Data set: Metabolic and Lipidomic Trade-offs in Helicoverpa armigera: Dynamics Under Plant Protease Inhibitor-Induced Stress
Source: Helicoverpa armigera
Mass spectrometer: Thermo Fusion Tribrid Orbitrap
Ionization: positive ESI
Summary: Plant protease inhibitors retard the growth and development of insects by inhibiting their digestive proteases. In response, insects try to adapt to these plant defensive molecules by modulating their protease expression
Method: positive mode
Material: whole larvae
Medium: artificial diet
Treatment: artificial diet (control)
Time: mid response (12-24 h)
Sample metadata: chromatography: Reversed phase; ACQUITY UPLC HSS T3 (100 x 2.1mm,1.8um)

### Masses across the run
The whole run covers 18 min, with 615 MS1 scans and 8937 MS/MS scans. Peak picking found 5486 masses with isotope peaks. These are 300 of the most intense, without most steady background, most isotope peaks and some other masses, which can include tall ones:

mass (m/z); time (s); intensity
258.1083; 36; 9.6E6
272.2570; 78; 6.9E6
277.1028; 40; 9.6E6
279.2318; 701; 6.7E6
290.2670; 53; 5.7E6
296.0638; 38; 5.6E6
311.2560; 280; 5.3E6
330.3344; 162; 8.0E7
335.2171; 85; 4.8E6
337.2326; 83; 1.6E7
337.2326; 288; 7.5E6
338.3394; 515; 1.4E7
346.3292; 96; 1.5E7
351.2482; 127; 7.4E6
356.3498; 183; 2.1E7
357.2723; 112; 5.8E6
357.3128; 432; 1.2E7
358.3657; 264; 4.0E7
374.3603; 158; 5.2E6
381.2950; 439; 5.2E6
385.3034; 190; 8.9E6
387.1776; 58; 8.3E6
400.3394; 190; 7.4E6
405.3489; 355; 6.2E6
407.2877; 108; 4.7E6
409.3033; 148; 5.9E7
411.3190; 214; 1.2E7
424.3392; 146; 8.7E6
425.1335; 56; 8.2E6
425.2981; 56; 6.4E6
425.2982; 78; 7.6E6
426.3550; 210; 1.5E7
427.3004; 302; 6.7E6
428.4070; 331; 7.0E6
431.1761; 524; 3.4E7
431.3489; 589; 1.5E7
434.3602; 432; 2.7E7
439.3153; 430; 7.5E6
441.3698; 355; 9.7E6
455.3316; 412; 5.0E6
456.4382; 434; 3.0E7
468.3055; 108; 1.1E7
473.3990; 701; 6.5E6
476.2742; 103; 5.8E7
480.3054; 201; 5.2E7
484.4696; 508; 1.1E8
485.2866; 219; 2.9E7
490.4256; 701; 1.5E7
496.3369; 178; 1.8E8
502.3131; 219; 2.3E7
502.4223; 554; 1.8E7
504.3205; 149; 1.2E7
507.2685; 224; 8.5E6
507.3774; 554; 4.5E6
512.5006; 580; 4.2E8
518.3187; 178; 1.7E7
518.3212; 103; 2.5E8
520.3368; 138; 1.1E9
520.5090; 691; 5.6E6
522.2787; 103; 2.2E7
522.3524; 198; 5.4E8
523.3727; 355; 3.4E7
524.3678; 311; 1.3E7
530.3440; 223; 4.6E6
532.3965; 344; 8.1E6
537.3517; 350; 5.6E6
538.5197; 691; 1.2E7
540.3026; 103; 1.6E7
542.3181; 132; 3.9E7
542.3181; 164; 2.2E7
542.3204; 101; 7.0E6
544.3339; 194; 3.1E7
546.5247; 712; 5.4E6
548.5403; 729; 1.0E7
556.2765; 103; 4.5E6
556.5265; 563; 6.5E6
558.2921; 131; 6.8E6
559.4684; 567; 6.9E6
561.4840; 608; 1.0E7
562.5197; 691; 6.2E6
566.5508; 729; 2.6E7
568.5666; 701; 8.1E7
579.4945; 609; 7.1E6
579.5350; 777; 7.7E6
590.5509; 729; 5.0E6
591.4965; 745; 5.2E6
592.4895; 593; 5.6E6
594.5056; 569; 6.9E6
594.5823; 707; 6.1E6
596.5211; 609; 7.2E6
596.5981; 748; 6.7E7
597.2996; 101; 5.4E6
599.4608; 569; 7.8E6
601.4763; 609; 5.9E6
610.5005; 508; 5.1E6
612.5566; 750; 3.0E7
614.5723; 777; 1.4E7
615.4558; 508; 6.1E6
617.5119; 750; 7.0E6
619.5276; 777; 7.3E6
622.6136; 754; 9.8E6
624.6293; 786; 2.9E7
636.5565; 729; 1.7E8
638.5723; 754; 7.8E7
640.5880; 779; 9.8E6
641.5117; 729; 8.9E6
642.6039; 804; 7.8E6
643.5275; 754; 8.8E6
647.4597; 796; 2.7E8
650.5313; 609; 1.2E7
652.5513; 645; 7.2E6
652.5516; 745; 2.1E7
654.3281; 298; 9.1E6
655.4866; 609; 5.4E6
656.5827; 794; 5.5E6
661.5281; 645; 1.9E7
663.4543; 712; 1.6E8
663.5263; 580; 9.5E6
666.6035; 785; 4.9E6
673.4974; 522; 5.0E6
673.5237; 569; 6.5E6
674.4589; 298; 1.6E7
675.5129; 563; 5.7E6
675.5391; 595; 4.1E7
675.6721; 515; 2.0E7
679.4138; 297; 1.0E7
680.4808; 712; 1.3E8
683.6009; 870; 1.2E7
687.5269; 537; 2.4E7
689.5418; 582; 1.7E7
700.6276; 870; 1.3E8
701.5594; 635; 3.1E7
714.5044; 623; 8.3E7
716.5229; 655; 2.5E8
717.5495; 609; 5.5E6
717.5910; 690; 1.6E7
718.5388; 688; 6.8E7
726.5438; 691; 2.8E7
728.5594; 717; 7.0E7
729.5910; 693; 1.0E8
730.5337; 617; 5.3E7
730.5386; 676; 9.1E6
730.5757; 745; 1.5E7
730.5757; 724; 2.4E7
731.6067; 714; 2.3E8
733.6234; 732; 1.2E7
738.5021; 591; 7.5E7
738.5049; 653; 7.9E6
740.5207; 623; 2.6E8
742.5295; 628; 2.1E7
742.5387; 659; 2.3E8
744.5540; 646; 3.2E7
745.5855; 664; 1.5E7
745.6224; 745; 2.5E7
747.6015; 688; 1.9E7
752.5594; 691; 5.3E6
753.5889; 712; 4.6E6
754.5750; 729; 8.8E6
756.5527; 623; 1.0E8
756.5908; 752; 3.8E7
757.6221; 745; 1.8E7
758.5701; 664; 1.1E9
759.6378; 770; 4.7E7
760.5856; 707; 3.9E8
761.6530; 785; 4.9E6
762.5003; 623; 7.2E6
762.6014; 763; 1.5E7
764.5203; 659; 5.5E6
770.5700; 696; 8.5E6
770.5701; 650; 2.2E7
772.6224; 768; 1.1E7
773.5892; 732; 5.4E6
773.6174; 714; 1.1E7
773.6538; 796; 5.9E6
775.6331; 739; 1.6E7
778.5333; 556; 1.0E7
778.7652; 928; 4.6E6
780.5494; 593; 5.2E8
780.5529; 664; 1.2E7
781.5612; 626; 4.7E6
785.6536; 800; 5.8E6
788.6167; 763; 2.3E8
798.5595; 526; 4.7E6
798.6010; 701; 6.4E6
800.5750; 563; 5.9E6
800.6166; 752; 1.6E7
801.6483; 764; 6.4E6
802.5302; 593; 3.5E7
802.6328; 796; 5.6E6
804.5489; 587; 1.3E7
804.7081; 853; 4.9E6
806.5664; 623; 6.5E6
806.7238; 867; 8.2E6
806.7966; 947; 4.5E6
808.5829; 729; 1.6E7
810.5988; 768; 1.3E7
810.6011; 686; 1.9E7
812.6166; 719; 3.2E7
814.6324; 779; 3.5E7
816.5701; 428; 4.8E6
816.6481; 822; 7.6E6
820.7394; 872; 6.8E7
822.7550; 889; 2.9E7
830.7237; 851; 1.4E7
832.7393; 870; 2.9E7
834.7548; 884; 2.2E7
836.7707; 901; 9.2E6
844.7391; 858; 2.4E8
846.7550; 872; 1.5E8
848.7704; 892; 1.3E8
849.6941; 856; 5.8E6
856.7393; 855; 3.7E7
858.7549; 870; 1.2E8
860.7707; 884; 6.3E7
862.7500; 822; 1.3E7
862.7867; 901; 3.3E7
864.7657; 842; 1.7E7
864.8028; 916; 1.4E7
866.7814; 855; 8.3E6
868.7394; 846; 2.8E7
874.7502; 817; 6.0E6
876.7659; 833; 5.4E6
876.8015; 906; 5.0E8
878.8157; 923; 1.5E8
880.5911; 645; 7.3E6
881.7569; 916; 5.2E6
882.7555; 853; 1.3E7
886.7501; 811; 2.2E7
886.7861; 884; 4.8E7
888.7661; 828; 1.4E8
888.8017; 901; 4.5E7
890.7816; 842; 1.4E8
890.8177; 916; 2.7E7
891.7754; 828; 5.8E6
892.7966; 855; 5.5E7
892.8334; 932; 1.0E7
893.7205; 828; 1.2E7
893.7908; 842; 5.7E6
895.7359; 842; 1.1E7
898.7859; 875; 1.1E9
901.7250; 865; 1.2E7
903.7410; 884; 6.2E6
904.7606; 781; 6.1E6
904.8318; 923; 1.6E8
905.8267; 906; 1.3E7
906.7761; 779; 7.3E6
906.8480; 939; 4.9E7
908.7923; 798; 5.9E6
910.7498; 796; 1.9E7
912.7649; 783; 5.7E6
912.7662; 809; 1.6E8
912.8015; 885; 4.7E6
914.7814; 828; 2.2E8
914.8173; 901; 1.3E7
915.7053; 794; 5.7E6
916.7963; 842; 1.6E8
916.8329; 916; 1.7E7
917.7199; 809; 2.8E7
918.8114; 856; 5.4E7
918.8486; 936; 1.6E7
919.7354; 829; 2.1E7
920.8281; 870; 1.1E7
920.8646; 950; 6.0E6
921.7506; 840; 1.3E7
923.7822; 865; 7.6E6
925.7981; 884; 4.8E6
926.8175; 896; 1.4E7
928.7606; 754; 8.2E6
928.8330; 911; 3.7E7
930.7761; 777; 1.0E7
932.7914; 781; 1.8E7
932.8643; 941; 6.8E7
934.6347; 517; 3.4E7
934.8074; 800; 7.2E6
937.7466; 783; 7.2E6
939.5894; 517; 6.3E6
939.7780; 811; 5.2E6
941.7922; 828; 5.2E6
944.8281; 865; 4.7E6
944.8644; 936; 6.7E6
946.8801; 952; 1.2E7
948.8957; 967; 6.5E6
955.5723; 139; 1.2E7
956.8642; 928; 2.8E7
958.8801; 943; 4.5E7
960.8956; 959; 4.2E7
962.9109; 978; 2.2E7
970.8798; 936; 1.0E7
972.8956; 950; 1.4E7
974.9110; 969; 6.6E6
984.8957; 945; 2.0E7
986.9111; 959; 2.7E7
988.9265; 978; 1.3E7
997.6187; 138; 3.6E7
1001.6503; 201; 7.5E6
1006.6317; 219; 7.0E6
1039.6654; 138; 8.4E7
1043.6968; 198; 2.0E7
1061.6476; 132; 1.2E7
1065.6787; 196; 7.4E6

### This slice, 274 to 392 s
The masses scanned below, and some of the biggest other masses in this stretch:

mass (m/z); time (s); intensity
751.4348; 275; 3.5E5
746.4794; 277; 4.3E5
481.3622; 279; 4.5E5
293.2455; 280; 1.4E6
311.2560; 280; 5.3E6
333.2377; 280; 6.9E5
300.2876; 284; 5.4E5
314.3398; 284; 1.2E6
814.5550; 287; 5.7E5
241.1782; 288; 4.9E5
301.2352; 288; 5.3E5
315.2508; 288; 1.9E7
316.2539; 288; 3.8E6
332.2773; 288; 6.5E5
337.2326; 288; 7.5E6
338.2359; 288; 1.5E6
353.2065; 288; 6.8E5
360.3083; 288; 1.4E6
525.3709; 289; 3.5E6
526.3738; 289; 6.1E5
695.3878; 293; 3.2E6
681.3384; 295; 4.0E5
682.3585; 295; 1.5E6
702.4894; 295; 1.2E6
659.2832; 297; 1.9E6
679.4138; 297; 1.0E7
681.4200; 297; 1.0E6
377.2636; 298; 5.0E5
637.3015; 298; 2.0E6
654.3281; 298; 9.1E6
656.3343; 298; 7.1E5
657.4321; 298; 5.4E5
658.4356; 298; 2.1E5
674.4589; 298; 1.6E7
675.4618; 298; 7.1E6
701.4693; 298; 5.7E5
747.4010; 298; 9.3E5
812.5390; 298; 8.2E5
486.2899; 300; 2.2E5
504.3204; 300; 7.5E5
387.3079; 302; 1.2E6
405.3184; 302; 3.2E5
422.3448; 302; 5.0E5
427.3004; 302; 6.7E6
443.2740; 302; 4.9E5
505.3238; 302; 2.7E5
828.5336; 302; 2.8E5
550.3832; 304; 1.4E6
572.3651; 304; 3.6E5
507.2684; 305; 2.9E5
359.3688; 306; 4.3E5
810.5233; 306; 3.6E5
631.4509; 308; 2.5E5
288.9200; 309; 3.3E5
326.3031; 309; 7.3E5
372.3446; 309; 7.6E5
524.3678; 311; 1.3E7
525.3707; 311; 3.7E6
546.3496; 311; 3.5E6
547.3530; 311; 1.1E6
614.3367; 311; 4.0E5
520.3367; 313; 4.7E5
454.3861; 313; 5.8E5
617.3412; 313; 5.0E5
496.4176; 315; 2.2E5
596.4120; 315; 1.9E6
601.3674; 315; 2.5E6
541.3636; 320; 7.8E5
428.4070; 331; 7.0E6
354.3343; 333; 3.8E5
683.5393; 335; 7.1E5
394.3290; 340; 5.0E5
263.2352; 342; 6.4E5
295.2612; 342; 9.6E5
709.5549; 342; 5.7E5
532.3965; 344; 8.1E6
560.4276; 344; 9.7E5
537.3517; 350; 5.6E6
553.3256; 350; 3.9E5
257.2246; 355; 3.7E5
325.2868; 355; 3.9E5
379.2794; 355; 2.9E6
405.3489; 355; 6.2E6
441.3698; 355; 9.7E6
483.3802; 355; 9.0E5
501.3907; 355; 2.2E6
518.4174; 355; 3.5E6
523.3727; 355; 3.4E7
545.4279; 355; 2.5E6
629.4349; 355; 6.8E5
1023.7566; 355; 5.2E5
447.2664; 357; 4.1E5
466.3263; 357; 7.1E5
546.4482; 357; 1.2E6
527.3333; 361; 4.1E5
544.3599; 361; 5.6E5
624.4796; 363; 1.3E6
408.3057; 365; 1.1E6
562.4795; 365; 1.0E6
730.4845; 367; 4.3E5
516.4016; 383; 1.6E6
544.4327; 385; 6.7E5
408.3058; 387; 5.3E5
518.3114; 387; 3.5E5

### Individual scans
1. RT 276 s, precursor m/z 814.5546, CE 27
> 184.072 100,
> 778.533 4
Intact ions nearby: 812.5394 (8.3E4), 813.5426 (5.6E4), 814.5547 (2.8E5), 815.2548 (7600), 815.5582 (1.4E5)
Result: Tentative composition C44H81NO10P+.
Chance of each structure:
- p-isopgf2-pc, CCCCCCCCCCCCCCCC(=O)OCC(COP(=O)([O-])OCC[N+](C)(C)C)OC(=O)CCCC=CCC1C(O)CC(O)C1C=CC(O)CCCCC as [M+H-H2O]+, p=20%
- CCC=CCC(O)C=CC1C2CC(OO2)C1CC=CCCCC(=O)OC(COCCCCCCCCCCCCCCCC)COP(=O)([O-])OCC[N+](C)(C)C as [M+H]+, p=3%
- other, p=77%
Peak formulas, by exact mass:
- 778.533 C44H77NO8P+
- 184.072 C5H15NO4P+

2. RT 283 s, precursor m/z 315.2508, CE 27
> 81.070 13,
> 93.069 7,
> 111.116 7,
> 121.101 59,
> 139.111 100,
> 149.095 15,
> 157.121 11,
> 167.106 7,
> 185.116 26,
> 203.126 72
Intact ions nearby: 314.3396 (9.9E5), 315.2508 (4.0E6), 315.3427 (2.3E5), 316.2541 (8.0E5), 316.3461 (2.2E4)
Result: Neutral formula C18H34O4 ([M+H]+); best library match Dibutyl sebacate, SMILES CCCCOC(=O)CCCCCCCCC(=O)OCCCC. Regioisomers cannot be ruled out by MS2. Belongs to Lipids and lipid-like molecules / Fatty Acyls.
Peak formulas, by exact mass:
- 203.126 C10H19O4+
- 185.116 C10H17O3+
- 167.106 C10H15O2+
- 157.121 C9H17O2+ from *CCCCC(=O)OCCCC
- 149.095 C10H13O+
- 139.111 C9H15O+
- 121.101 C9H13+
- 111.116 C8H15+
- 93.069 C7H9+
- 81.070 C6H9+

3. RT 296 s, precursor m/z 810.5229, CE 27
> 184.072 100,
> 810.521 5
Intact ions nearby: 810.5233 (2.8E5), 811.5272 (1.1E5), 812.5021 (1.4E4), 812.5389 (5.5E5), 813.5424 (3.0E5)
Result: Ion C44H77NO10P+, likely [M+H]+ of C44H76NO10P; structure open. Class: Glycerophospholipids.
Chance of each structure:
- CCCCCCCCCCCCCCCC(=O)OCC(COP(=O)([O-])OCC[N+](C)(C)C)OC(=O)CCCC=CCC1C=CC(=O)C1=CC1OC1CCCCC as [M+H]+, p=4%
- CCCCCC=CC=CC(=O)CCCCCCCC(=O)OC(COC(=O)CCCCCCCCc1oc(CCC)c(C)c1C)COP(=O)(O)OCC[N+](C)(C)C as [M+H]+, p=3%
- CCC=CCC(O)C=CC=CCCCCCCCC(=O)OC(COC(=O)CCCCCCCCc1oc(CCC)c(C)c1C)COP(=O)(O)OCC[N+](C)(C)C as [M+H]+, p=3%
- CCC=CCC(O)C=CC=CCCCCCCCC(=O)OCC(COP(=O)(O)OCC[N+](C)(C)C)OC(=O)CCCCCCCCc1oc(CCC)c(C)c1C as [M+H]+, p=3%
- other, p=87%
Peak formulas, by exact mass:
- 810.521 C44H77NO10P+ (precursor)
- 184.072 C5H15NO4P+

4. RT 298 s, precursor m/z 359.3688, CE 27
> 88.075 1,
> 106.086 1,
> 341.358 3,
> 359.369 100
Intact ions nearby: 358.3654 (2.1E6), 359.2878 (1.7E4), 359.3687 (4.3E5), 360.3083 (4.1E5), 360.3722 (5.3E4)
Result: Tentative composition C22H48NO2+. What was isolated is the M+1 isotope of that ion.

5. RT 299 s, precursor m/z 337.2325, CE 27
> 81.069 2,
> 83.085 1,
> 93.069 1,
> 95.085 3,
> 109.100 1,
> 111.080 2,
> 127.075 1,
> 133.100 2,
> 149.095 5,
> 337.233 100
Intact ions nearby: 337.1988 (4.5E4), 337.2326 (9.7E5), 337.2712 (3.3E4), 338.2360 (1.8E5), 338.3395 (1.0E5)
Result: This mass peaks at the same time as that of scan 2, and the two masses fit one molecule, C18H34O4, as [M+H]+ there and [M+Na]+ here. Likely Dibutyl sebacate, CCCCOC(=O)CCCCCCCCC(=O)OCCCC (C18H34O4, [M+Na]+). Class: Fatty Acyls. Another ion of the same compound would help confirm this.
Peak formulas, by exact mass:
- 337.233 C18H34NaO4+ (precursor)
- 149.095 C10H13O+
- 133.100 C10H13+
- 127.075 C7H11O2+
- 111.080 C7H11O+
- 109.100 C8H13+
- 95.085 C7H11+
- 93.069 C7H9+
- 83.085 C6H11+
- 81.069 C6H9+

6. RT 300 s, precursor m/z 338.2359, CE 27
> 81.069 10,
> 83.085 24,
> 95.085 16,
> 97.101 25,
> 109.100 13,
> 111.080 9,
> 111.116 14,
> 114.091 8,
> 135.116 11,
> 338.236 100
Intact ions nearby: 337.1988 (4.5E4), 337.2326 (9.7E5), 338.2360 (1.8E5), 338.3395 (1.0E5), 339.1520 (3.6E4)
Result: By mass alone: 135.116 C10H15+, 111.116 C8H15+, 109.100 C8H13+, 97.101 C7H13+, 95.085 C7H11+, 83.085 C6H11+, 81.069 C6H9+.

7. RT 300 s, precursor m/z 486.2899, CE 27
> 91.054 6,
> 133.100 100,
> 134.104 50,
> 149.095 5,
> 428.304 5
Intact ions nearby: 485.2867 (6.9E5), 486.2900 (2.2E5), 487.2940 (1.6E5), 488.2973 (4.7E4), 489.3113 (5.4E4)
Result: By mass alone: 133.100 C10H13+, 91.054 C7H7+.

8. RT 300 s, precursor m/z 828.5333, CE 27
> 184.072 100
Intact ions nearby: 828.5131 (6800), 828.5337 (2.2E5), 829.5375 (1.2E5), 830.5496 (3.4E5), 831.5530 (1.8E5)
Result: Tentatively CCCCCC=CCC1C(=CC2OC2CCCC(=O)OC(COC(=O)CCCCCCCCCCCCCCC)COP(=O)([O-])OCC[N+](C)(C)C)C(=O)CC1O or a related isomer (C44H78NO11P, [M+H]+). Class: Glycerophospholipids.
Chance of each structure for C44H78NO11P [M+H]+:
- CCCCCC=CCC1C(=CC2OC2CCCC(=O)OC(COC(=O)CCCCCCCCCCCCCCC)COP(=O)([O-])OCC[N+](C)(C)C)C(=O)CC1O, p=41%
- CCCCCCC=CCCCCCCCC(=O)OCC(COP(=O)([O-])OCC[N+](C)(C)C)OC(=O)CCCC=CCC1C(=O)CC(O)C1C=CC(O)CCCCC, p=3%
- other, p=56%
Peak formulas, by exact mass:
- 184.072 C5H15NO4P+

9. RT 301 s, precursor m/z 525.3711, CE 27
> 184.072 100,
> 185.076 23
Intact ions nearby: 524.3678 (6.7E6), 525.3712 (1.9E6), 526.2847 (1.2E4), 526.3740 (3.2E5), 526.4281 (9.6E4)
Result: Composition C26H55NO7P+; not identified further. Class: Glycerophospholipids. What was isolated is the M+1 isotope of that ion.

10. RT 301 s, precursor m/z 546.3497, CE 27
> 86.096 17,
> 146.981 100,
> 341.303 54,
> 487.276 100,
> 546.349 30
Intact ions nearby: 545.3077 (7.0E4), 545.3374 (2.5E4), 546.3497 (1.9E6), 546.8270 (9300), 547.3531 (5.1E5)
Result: Probably LPC 18:0, C26H54NO7P, as [M+Na]+.
Peak formulas, by exact mass:
- 546.349 C26H54NNaO7P+ (precursor)
- 487.276 C23H45NaO7P+
- 341.303 C21H41O3+
- 146.981 C2H5NaO4P+
- 86.096 C5H12N+

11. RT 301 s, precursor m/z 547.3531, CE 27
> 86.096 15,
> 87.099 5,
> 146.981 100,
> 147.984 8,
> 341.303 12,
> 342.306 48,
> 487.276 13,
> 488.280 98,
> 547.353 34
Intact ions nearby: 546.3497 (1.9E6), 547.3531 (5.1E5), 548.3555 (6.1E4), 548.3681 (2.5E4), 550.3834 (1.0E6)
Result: Composition C26H54NNaO7P+; not identified further. What was isolated is the M+1 isotope of that ion.

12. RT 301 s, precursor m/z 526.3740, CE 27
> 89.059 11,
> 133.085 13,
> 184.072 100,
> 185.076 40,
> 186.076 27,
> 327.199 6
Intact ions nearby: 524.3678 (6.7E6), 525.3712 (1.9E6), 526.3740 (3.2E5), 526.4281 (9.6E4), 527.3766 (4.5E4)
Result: Tentative composition C26H55NO7P+. What was isolated is the M+2 isotope of that ion.

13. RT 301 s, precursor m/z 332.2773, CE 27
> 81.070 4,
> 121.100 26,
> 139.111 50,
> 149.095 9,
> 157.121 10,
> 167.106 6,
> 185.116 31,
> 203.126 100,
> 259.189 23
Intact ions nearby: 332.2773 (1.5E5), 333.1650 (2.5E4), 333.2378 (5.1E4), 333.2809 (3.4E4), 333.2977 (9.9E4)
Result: This mass peaks at the same time as that of scan 2, and the two masses fit one molecule, C18H34O4, as [M+H]+ there and [M+NH4]+ here. Likely Dibutyl sebacate, CCCCOC(=O)CCCCCCCCC(=O)OCCCC (C18H34O4, [M+NH4]+). Class: Fatty Acyls.
Chance of each structure for C18H34O4 [M+NH4]+:
- Dibutyl sebacate, CCCCOC(=O)CCCCCCCCC(=O)OCCCC, p=76%
- 1-O-butyl 10-O-(2-methylpropyl) decanedioate, CCCCOC(=O)CCCCCCCCC(=O)OCC(C)C, p=3%
- other, p=21%
Peak formulas, by exact mass:
- 259.189 C14H27O4+ from *OC(=O)CCCCCCCCC(=O)OCCCC
- 203.126 C10H19O4+
- 167.106 C10H15O2+
- 157.121 C9H17O2+ from *CCCCC(=O)OCCCC
- 149.095 C10H13O+
- 139.111 C9H15O+
- 121.100 C9H13+
- 81.070 C6H9+

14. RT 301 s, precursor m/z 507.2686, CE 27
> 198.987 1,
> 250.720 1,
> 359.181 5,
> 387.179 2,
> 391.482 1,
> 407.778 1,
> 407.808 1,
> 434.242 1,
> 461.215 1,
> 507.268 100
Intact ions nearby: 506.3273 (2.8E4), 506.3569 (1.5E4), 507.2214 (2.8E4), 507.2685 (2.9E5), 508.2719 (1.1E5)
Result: Tentative composition C29H40NaO6+. This scan alone may not settle the call.
Chance of each structure for C29H40O6 [M+Na]+:
- CCCc1ccc(C2OC(C(O)CO)C3OC(c4ccc(CCC)cc4)OC(CCC)C3O2)cc1, p=25%
- other, p=75%
Peak formulas, by exact mass:
- 507.268 C29H40NaO6+ (precursor)
- 387.179 C22H27O6+

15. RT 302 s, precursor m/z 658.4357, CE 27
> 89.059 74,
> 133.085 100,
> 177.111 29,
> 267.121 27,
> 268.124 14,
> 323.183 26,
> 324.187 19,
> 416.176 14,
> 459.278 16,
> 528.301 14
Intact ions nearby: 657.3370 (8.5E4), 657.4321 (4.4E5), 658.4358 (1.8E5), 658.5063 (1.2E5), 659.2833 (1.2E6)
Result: [M+H]+ of C39H60O8; best candidate, uncertain: CC(C)(C)c1cc(CCC(=O)OCC(CO)(CO)COC(=O)CCc2cc(C(C)(C)C)c(O)c(C(C)(C)C)c2)cc(C(C)(C)C)c1O. What was isolated is the M+1 isotope of that ion.

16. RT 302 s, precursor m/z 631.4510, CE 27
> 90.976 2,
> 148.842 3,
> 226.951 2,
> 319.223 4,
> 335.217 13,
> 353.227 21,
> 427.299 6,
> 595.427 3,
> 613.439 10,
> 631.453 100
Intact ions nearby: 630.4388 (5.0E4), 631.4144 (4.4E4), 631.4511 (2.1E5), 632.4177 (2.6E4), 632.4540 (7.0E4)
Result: Ion C36H64NaO7+, likely [M+Na]+ of C36H64O7; structure open.
Peak formulas, by exact mass:
- 631.453 C36H64NaO7+ (precursor)
- 613.439 C36H62NaO6+
- 427.299 C22H44NaO6+
- 353.227 C18H34NaO5+
- 335.217 C18H32NaO4+

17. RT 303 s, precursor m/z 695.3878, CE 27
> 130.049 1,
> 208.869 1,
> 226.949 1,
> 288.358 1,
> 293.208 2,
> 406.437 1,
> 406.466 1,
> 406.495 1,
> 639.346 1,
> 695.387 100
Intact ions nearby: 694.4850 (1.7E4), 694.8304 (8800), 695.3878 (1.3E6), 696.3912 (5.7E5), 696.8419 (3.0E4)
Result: Tentative composition C39H60KO8+. Another ion of the same compound would help confirm this.

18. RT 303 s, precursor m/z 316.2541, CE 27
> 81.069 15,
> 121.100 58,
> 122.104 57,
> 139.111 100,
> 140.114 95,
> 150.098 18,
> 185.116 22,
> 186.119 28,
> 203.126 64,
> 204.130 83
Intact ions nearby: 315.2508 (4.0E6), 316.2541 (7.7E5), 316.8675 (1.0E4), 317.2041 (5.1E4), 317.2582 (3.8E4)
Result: [M+H]+ of C18H34O4; best candidate, uncertain: Dibutyl sebacate, CCCCOC(=O)CCCCCCCCC(=O)OCCCC. What was isolated is the M+1 isotope of that ion.

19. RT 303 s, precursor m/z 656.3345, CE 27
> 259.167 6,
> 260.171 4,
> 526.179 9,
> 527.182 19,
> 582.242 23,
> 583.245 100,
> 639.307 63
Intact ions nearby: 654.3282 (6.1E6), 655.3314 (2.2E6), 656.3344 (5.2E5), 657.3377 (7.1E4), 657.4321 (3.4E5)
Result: Losses from the precursor: NH3 to 639.307. Tentative formulas, best first: C38H46N3O7+ 0.24.

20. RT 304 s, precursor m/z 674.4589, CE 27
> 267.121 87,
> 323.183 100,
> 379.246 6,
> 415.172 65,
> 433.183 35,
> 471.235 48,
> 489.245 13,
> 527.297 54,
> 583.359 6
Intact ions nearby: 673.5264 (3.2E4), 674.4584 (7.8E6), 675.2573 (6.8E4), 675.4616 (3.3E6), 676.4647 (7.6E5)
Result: Likely CC(C)(C)c1cc(CCC(=O)OCC(CO)(CO)COC(=O)CCc2cc(C(C)(C)C)c(O)c(C(C)(C)C)c2)cc(C(C)(C)C)c1O (C39H60O8, [M+NH4]+). Class: Benzene and substituted derivatives.
Chance of each structure for C39H60O8 [M+NH4]+:
- CC(C)(C)c1cc(CCC(=O)OCC(CO)(CO)COC(=O)CCc2cc(C(C)(C)C)c(O)c(C(C)(C)C)c2)cc(C(C)(C)C)c1O, p=76%
- other, p=24%
Peak formulas, by exact mass:
- 489.245 C27H37O8+
- 433.183 C23H29O8+
- 379.246 C22H35O5+
- 323.183 C18H27O5+
- 267.121 C14H19O5+

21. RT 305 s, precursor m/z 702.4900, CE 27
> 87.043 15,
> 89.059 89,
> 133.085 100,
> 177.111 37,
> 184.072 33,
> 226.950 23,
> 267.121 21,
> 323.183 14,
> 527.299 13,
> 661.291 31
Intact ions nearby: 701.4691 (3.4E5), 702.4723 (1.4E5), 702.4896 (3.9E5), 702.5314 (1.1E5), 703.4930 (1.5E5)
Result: By mass alone: 89.059 C4H9O2+, 87.043 C4H7O2+.

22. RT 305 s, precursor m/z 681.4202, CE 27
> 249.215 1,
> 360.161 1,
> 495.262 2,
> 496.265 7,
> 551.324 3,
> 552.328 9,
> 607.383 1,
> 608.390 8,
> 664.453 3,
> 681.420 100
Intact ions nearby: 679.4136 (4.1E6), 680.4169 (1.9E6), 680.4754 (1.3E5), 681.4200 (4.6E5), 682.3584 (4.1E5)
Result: Tentative composition C36H58N4NaO7+. The call may need more than this one scan.
Chance of each structure for C36H58N4O7 [M+Na]+:
- Fusaristatin A, C=C1NC(=O)C(C)C(CCC(C)C(=O)C=CC(C)=CCCC(C)CCCCCC)OC(=O)C(CCC(N)=O)NC(=O)C(C)CNC1=O, p=32%
- other, p=68%
Peak formulas, by exact mass:
- 681.420 C36H58N4NaO7+ (precursor)
- 608.390 C35H55NNaO6+
- 249.215 C12H29N2O3+

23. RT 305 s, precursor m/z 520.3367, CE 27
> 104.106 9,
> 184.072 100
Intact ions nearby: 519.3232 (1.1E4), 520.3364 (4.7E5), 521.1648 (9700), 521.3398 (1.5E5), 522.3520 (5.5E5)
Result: A weak lead: LPC 18:2, C26H50NO7P, [M+H]+.
Peak formulas, by exact mass:
- 184.072 C5H15NO4P+
- 104.106 C5H14NO+

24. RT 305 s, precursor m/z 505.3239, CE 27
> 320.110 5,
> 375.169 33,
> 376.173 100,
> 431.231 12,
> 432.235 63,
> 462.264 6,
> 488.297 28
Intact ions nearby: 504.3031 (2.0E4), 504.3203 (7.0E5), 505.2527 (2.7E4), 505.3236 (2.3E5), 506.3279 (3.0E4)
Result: Tentative composition C29H47NO4P+. What was isolated is the M+1 isotope of that ion.

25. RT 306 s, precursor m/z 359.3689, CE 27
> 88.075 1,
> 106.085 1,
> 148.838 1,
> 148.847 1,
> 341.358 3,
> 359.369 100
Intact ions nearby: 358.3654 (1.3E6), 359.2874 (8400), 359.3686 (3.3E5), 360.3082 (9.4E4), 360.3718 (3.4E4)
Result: Tentative composition C22H48NO2+. What was isolated is the M+1 isotope of that ion.

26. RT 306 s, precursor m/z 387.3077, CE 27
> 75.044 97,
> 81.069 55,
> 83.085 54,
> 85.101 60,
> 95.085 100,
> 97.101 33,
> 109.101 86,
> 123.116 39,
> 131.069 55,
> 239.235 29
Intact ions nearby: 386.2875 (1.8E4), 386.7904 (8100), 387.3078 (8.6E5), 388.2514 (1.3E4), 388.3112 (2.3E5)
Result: Ion C22H43O5+, likely [M+H]+ of C22H42O5; structure open.
Chance of each structure for C22H44O6 [M+H-H2O]+:
- [3-(2,3-dihydroxypropoxy)-2-hydroxypropyl] hexadecanoate, CCCCCCCCCCCCCCCC(=O)OCC(O)COCC(O)CO, p=5%
- other, p=95%
Peak formulas, by exact mass:
- 239.235 C16H31O+
- 131.069 C6H11O3+
- 123.116 C9H15+
- 109.101 C8H13+
- 97.101 C7H13+
- 95.085 C7H11+
- 85.101 C6H13+
- 83.085 C6H11+
- 81.069 C6H9+
- 75.044 C3H7O2+

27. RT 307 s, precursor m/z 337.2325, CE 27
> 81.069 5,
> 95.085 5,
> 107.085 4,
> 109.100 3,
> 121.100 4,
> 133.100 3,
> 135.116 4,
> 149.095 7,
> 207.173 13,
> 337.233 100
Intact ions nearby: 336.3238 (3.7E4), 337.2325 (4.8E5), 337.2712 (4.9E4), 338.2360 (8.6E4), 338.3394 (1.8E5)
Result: This mass peaks at the same time as that of scan 2, and together they fit one molecule, C18H34O4, as [M+H]+ there and [M+Na]+ here. Going by this scan only: By mass alone: 135.116 C10H15+, 133.100 C10H13+, 121.100 C9H13+, 109.100 C8H13+, 107.085 C8H11+, 95.085 C7H11+, 81.069 C6H9+.

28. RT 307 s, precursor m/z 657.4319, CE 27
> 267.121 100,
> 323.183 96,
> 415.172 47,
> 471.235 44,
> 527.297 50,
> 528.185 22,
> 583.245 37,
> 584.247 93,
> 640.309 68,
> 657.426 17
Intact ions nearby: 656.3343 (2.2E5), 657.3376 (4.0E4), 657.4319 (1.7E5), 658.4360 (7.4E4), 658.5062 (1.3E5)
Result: Elutes with scan 20, and together they fit one molecule, C39H60O8, as [M+NH4]+ there and [M+H]+ here. [M+H]+ of C39H60O8; best candidate, uncertain: CC(C)(C)c1cc(CCC(=O)OCC(CO)(CO)COC(=O)CCc2cc(C(C)(C)C)c(O)c(C(C)(C)C)c2)cc(C(C)(C)C)c1O.
Chance of each structure for C39H60O8 [M+H]+:
- CC(C)(C)c1cc(CCC(=O)OCC(CO)(CO)COC(=O)CCc2cc(C(C)(C)C)c(O)c(C(C)(C)C)c2)cc(C(C)(C)C)c1O, p=67%
- other, p=33%
Peak formulas, by exact mass:
- 657.426 C39H61O8+ (precursor)
- 527.297 C31H43O7+
- 471.235 C27H35O7+
- 415.172 C23H27O7+
- 323.183 C18H27O5+
- 267.121 C14H19O5+

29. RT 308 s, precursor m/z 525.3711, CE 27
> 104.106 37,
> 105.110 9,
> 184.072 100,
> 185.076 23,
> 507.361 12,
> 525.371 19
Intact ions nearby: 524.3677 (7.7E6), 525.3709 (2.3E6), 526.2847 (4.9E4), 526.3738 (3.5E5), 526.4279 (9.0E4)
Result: Composition C26H55NO7P+; not identified further. Class: Glycerophospholipids. What was isolated is the M+1 isotope of that ion.

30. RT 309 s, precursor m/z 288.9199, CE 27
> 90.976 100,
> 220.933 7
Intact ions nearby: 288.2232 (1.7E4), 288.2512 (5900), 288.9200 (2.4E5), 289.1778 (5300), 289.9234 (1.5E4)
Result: Likely inorganic or metal-containing ion.

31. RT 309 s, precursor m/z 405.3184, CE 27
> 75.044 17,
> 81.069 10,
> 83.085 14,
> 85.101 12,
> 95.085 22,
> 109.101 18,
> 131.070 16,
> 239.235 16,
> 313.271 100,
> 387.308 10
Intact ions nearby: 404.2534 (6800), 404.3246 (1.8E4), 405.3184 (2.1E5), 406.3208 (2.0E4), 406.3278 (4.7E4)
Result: Tentatively [3-(2,3-dihydroxypropoxy)-2-hydroxypropyl] hexadecanoate, CCCCCCCCCCCCCCCC(=O)OCC(O)COCC(O)CO or a related isomer (C22H44O6, [M+H]+). Class: Glycerolipids.
Chance of each structure for C22H44O6 [M+H]+:
- [3-(2,3-dihydroxypropoxy)-2-hydroxypropyl] hexadecanoate, CCCCCCCCCCCCCCCC(=O)OCC(O)COCC(O)CO, p=29%
- CCCCCCCCCCCCCCCC(=O)OC(CO)COCC(O)CO (in silico), p=3%
- other, p=68%
Peak formulas, by exact mass:
- 387.308 C22H43O5+
- 313.271 C19H37O3+
- 239.235 C16H31O+
- 131.070 C6H11O3+
- 109.101 C8H13+
- 95.085 C7H11+
- 85.101 C6H13+
- 83.085 C6H11+
- 81.069 C6H9+
- 75.044 C3H7O2+

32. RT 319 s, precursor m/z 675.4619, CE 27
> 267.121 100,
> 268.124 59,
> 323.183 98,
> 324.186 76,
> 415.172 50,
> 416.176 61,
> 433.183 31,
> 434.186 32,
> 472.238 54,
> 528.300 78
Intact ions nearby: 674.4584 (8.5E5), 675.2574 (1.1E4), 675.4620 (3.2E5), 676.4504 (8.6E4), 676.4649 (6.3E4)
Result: [M+NH4]+ of C39H60O8; best candidate, uncertain: CC(C)(C)c1cc(CCC(=O)OCC(CO)(CO)COC(=O)CCc2cc(C(C)(C)C)c(O)c(C(C)(C)C)c2)cc(C(C)(C)C)c1O. Class: Benzene and substituted derivatives. What was isolated is the M+1 isotope of that ion.

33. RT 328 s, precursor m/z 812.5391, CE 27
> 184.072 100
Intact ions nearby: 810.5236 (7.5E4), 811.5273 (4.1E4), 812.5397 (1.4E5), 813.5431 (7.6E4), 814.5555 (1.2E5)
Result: Composition C44H79NO10P+; not identified further. Class: Glycerophospholipids.
Peak formulas, by exact mass:
- 184.072 C5H15NO4P+

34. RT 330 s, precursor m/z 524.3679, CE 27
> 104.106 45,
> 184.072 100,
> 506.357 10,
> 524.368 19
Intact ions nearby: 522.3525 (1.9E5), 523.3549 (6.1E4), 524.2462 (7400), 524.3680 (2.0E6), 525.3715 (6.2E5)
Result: This mass peaks at the same time as that of scan 10, and the two masses fit one molecule, C26H54NO7P, as [M+Na]+ there and [M+H]+ here. lysophosphatidylcholine; LPC 18:0; C26H54NO7P; [M+H]+.
Peak formulas, by exact mass:
- 524.368 C26H55NO7P+ (precursor)
- 506.357 C26H53NO6P+
- 184.072 C5H15NO4P+
- 104.106 C5H14NO+

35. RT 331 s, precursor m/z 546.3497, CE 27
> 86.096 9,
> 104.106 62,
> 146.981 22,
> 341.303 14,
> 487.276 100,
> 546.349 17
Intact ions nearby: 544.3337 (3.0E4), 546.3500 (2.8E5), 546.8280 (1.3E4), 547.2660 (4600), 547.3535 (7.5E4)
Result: Composition C26H54NNaO7P+; not identified further. Class: Glycerophospholipids.
Peak formulas, by exact mass:
- 546.349 C26H54NNaO7P+ (precursor)
- 487.276 C23H45NaO7P+
- 341.303 C21H41O3+
- 146.981 C2H5NaO4P+
- 104.106 C5H14NO+
- 86.096 C5H12N+

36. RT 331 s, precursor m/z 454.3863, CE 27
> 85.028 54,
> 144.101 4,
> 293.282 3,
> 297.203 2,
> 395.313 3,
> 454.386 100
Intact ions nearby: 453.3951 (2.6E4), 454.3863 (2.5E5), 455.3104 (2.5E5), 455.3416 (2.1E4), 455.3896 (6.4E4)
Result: Composition C27H52NO4+; not identified further. Class: Fatty Acyls.
Peak formulas, by exact mass:
- 454.386 C27H52NO4+ (precursor)
- 395.313 C24H43O4+
- 297.203 C17H29O4+
- 293.282 C20H37O+
- 144.101 C7H14NO2+
- 85.028 C4H5O2+

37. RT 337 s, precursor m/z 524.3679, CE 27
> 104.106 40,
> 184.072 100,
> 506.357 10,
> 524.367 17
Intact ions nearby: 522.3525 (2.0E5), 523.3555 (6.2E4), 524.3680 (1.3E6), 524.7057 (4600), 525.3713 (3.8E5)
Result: This mass peaks at the same time as that of scan 10, and the two masses fit one molecule, C26H54NO7P, as [M+Na]+ there and [M+H]+ here. LPC 18:0, C26H54NO7P, [M+H]+ (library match). Belongs to lysophosphatidylcholine.
Peak formulas, by exact mass:
- 524.367 C26H55NO7P+ (precursor)
- 506.357 C26H53NO6P+
- 184.072 C5H15NO4P+
- 104.106 C5H14NO+

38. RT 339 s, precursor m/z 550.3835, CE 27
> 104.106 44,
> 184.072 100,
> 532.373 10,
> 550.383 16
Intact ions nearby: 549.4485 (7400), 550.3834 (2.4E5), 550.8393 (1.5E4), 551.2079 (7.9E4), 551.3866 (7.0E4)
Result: Lipid: LPC 20:1 (C28H56NO7P, [M+H]+).
Peak formulas, by exact mass:
- 550.383 C28H57NO7P+ (precursor)
- 532.373 C28H55NO6P+
- 184.072 C5H15NO4P+
- 104.106 C5H14NO+

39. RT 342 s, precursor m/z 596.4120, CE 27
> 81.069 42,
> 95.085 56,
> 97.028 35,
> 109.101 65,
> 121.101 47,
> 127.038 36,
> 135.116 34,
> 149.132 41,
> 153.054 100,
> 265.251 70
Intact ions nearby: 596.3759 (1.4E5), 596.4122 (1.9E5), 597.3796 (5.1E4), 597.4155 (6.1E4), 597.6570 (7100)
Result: Ion C33H58NO8+, likely [M+NH4]+ of C33H54O8; structure open.
Peak formulas, by exact mass:
- 265.251 C18H33O+
- 153.054 C8H9O3+
- 149.132 C11H17+
- 135.116 C10H15+
- 127.038 C6H7O3+
- 121.101 C9H13+
- 109.101 C8H13+
- 97.028 C5H5O2+
- 95.085 C7H11+
- 81.069 C6H9+

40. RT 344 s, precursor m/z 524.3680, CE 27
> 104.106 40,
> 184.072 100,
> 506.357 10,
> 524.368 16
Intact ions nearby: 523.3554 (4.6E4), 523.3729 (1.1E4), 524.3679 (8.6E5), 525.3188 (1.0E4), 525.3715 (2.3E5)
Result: This mass peaks at the same time as that of scan 10, and the two masses fit one molecule, C26H54NO7P, as [M+Na]+ there and [M+H]+ here. LPC 18:0, C26H54NO7P, [M+H]+; lysophosphatidylcholine by its class-specific fragments.
Peak formulas, by exact mass:
- 524.368 C26H55NO7P+ (precursor)
- 506.357 C26H53NO6P+
- 184.072 C5H15NO4P+
- 104.106 C5H14NO+

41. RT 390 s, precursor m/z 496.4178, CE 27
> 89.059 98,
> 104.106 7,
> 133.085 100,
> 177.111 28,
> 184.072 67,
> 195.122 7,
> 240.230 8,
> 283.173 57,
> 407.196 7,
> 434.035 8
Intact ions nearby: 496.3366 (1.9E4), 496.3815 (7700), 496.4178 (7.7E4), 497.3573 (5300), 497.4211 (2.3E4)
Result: By mass alone: 104.106 C5H14NO+, 89.059 C4H9O2+.

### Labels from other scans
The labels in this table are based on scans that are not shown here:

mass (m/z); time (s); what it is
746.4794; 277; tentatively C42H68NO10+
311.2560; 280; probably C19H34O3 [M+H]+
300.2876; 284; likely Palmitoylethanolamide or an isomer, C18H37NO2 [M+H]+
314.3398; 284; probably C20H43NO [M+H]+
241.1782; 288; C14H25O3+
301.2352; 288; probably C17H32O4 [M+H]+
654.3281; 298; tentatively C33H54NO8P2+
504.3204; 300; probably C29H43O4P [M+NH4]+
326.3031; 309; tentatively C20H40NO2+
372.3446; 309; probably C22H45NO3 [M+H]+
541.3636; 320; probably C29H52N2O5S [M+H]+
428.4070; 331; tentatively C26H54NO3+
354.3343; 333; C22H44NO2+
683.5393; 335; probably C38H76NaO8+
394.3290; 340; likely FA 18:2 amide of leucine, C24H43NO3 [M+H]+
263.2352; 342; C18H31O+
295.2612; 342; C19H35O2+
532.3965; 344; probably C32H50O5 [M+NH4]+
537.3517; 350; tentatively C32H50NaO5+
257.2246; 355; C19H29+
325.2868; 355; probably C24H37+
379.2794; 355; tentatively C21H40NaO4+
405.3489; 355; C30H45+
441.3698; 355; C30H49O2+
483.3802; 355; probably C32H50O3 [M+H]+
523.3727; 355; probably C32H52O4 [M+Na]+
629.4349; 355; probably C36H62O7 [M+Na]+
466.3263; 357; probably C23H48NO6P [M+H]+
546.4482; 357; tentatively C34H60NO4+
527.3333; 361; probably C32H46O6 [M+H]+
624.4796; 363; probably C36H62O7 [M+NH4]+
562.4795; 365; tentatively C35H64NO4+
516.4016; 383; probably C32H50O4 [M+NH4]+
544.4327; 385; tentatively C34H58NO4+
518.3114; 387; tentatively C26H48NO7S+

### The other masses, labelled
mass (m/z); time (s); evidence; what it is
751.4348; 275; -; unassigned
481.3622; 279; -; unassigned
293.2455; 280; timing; probably [M+H-H2O]+ of the molecule that gives 311.2560 (C19H34O3)
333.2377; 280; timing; probably [M+Na]+ of the molecule that gives 311.2560 (C19H34O3)
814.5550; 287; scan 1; tentatively C44H81NO10P+
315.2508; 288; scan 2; putatively Dibutyl sebacate, C18H34O4 [M+H]+, usually a lab contaminant
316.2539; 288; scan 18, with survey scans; probably an isotope peak of 315.2508
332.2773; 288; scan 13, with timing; probably [M+NH4]+ of the molecule that gives 315.2508 (putatively Dibutyl sebacate), usually a lab contaminant
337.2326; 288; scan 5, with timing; probably [M+Na]+ of the molecule that gives 315.2508 (putatively Dibutyl sebacate), usually a lab contaminant
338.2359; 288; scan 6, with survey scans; probably an isotope peak of 337.2326
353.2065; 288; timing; probably [M+K]+ of the molecule that gives 315.2508 (putatively Dibutyl sebacate), usually a lab contaminant
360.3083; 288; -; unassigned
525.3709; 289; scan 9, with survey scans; probably an isotope peak of 524.3678
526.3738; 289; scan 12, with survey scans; probably an isotope peak of 524.3678
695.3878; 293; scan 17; tentatively C39H60KO8+
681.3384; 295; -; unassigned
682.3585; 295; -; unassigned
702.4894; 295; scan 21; unassigned
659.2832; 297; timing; probably [M+Na]+ of the molecule that gives 654.3281 (tentatively C33H50O8P2)
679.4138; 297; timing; probably [M+Na]+ of the molecule that gives 674.4589 (C39H60O8), usually a lab contaminant
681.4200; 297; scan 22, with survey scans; probably an isotope peak of 679.4138, and not the ion that its scan alone suggests
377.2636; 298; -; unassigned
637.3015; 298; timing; probably [M+H]+ of the molecule that gives 654.3281 (tentatively C33H50O8P2)
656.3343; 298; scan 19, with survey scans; probably an isotope peak of 654.3281
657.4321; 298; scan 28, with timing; probably [M+H]+ of the molecule that gives 674.4589 (C39H60O8), usually a lab contaminant
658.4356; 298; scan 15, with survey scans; probably an isotope peak of 657.4321
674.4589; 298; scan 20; likely CC(C)(C)c1cc(CCC(=O)OCC(CO)(CO)COC(=O)CCc2cc(C(C)(C)C)c(O)c(C(C)(C)C)c2)cc(C(C)(C)C)c1O, C39H60O8 [M+NH4]+, usually a lab contaminant
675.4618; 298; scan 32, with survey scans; probably an isotope peak of 674.4589
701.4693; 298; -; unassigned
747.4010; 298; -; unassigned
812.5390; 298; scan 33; C44H79NO10P+
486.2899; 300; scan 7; unassigned
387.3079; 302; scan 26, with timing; probably [M+H-H2O]+ of the molecule that gives 405.3184 (C22H44O6), usually a lab contaminant
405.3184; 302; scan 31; tentatively [3-(2,3-dihydroxypropoxy)-2-hydroxypropyl] hexadecanoate or an isomer, C22H44O6 [M+H]+, usually a lab contaminant
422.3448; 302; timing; probably [M+NH4]+ of the molecule that gives 405.3184 (C22H44O6), usually a lab contaminant
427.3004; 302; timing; probably [M+Na]+ of the molecule that gives 405.3184 (C22H44O6), usually a lab contaminant
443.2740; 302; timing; probably [M+K]+ of the molecule that gives 405.3184 (C22H44O6), usually a lab contaminant
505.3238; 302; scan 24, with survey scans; probably an isotope peak of 504.3204
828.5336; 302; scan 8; tentatively CCCCCC=CCC1C(=CC2OC2CCCC(=O)OC(COC(=O)CCCCCCCCCCCCCCC)COP(=O)([O-])OCC[N+](C)(C)C)C(=O)CC1O or an isomer, C44H78NO11P [M+H]+
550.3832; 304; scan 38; LPC 20:1, C28H56NO7P [M+H]+
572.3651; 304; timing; probably [M+Na]+ of the molecule that gives 550.3832 (LPC 20:1)
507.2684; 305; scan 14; tentatively C29H40NaO6+
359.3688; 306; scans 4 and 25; perhaps an isotope peak of C22H48NO2+
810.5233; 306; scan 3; probably C44H76NO10P [M+H]+
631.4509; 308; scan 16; probably C36H64O7 [M+Na]+
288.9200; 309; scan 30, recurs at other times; probably an inorganic or metal-containing ion (perhaps background, or a peak's tail)
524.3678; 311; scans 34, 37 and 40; LPC 18:0, C26H54NO7P [M+H]+
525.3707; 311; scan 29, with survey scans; probably an isotope peak of 524.3678
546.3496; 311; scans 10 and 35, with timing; probably [M+Na]+ of the molecule that gives 524.3678 (LPC 18:0)
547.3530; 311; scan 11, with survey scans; probably an isotope peak of 546.3496
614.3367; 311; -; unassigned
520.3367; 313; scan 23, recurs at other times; tentatively LPC 18:2, C26H50NO7P [M+H]+ (perhaps background, or a peak's tail)
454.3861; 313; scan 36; C27H52NO4+
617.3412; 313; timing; probably [M+K]+ of the molecule that gives 596.4120 (C33H54O8)
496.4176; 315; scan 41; unassigned
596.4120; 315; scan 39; probably C33H54O8 [M+NH4]+
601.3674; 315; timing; probably [M+Na]+ of the molecule that gives 596.4120 (C33H54O8)
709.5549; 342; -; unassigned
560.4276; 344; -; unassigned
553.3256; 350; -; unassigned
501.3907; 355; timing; probably [M+H]+ of the molecule that gives 523.3727 (C32H52O4)
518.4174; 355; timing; probably [M+NH4]+ of the molecule that gives 523.3727 (C32H52O4)
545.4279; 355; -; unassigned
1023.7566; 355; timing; probably [2M+Na]+ of the molecule that gives 523.3727 (C32H52O4)
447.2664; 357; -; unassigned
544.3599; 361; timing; probably [M+NH4]+ of the molecule that gives 527.3333 (C32H46O6)
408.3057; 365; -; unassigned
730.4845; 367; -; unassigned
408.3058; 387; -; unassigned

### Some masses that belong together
- At 280 s, 3 masses probably come from one molecule, C19H34O3: 311.2560 [M+H]+, 333.2377 [M+Na]+ and 293.2455 [M+H-H2O]+.
- At 288 s, 4 masses probably come from one molecule, putatively Dibutyl sebacate (C18H34O4), usually a lab contaminant: 315.2508 [M+H]+, 337.2326 [M+Na]+, 332.2773 [M+NH4]+ and 353.2065 [M+K]+.
- At 298 s, 3 masses probably come from one molecule, likely CC(C)(C)c1cc(CCC(=O)OCC(CO)(CO)COC(=O)CCc2cc(C(C)(C)C)c(O)c(C(C)(C)C)c2)cc(C(C)(C)C)c1O (C39H60O8), usually a lab contaminant: 674.4589 [M+NH4]+, 657.4321 [M+H]+ and 679.4138 [M+Na]+.
- At 298 s, 3 masses probably come from one molecule, C33H50O8P2: 654.3281 [M+NH4]+, 637.3015 [M+H]+ and 659.2832 [M+Na]+.
- At 302 s, 5 masses probably come from one molecule, tentatively [3-(2,3-dihydroxypropoxy)-2-hydroxypropyl] hexadecanoate or an isomer (C22H44O6), usually a lab contaminant: 405.3184 [M+H]+, 427.3004 [M+Na]+, 422.3448 [M+NH4]+, 443.2740 [M+K]+ and 387.3079 [M+H-H2O]+.
- At 304 s, 2 masses probably come from one molecule, LPC 20:1 (C28H56NO7P): 550.3832 [M+H]+ and 572.3651 [M+Na]+.
- At 311 s, 2 masses probably come from one molecule, LPC 18:0 (C26H54NO7P): 524.3678 [M+H]+ and 546.3496 [M+Na]+.
- At 315 s, 3 masses probably come from one molecule, C33H54O8: 596.4120 [M+NH4]+, 601.3674 [M+Na]+ and 617.3412 [M+K]+.
- At 355 s, 4 masses probably come from one molecule, C32H52O4: 523.3727 [M+Na]+, 501.3907 [M+H]+, 518.4174 [M+NH4]+ and 1023.7566 [2M+Na]+.
- At 361 s, 2 masses probably come from one molecule, C32H46O6: 527.3333 [M+H]+ and 544.3599 [M+NH4]+.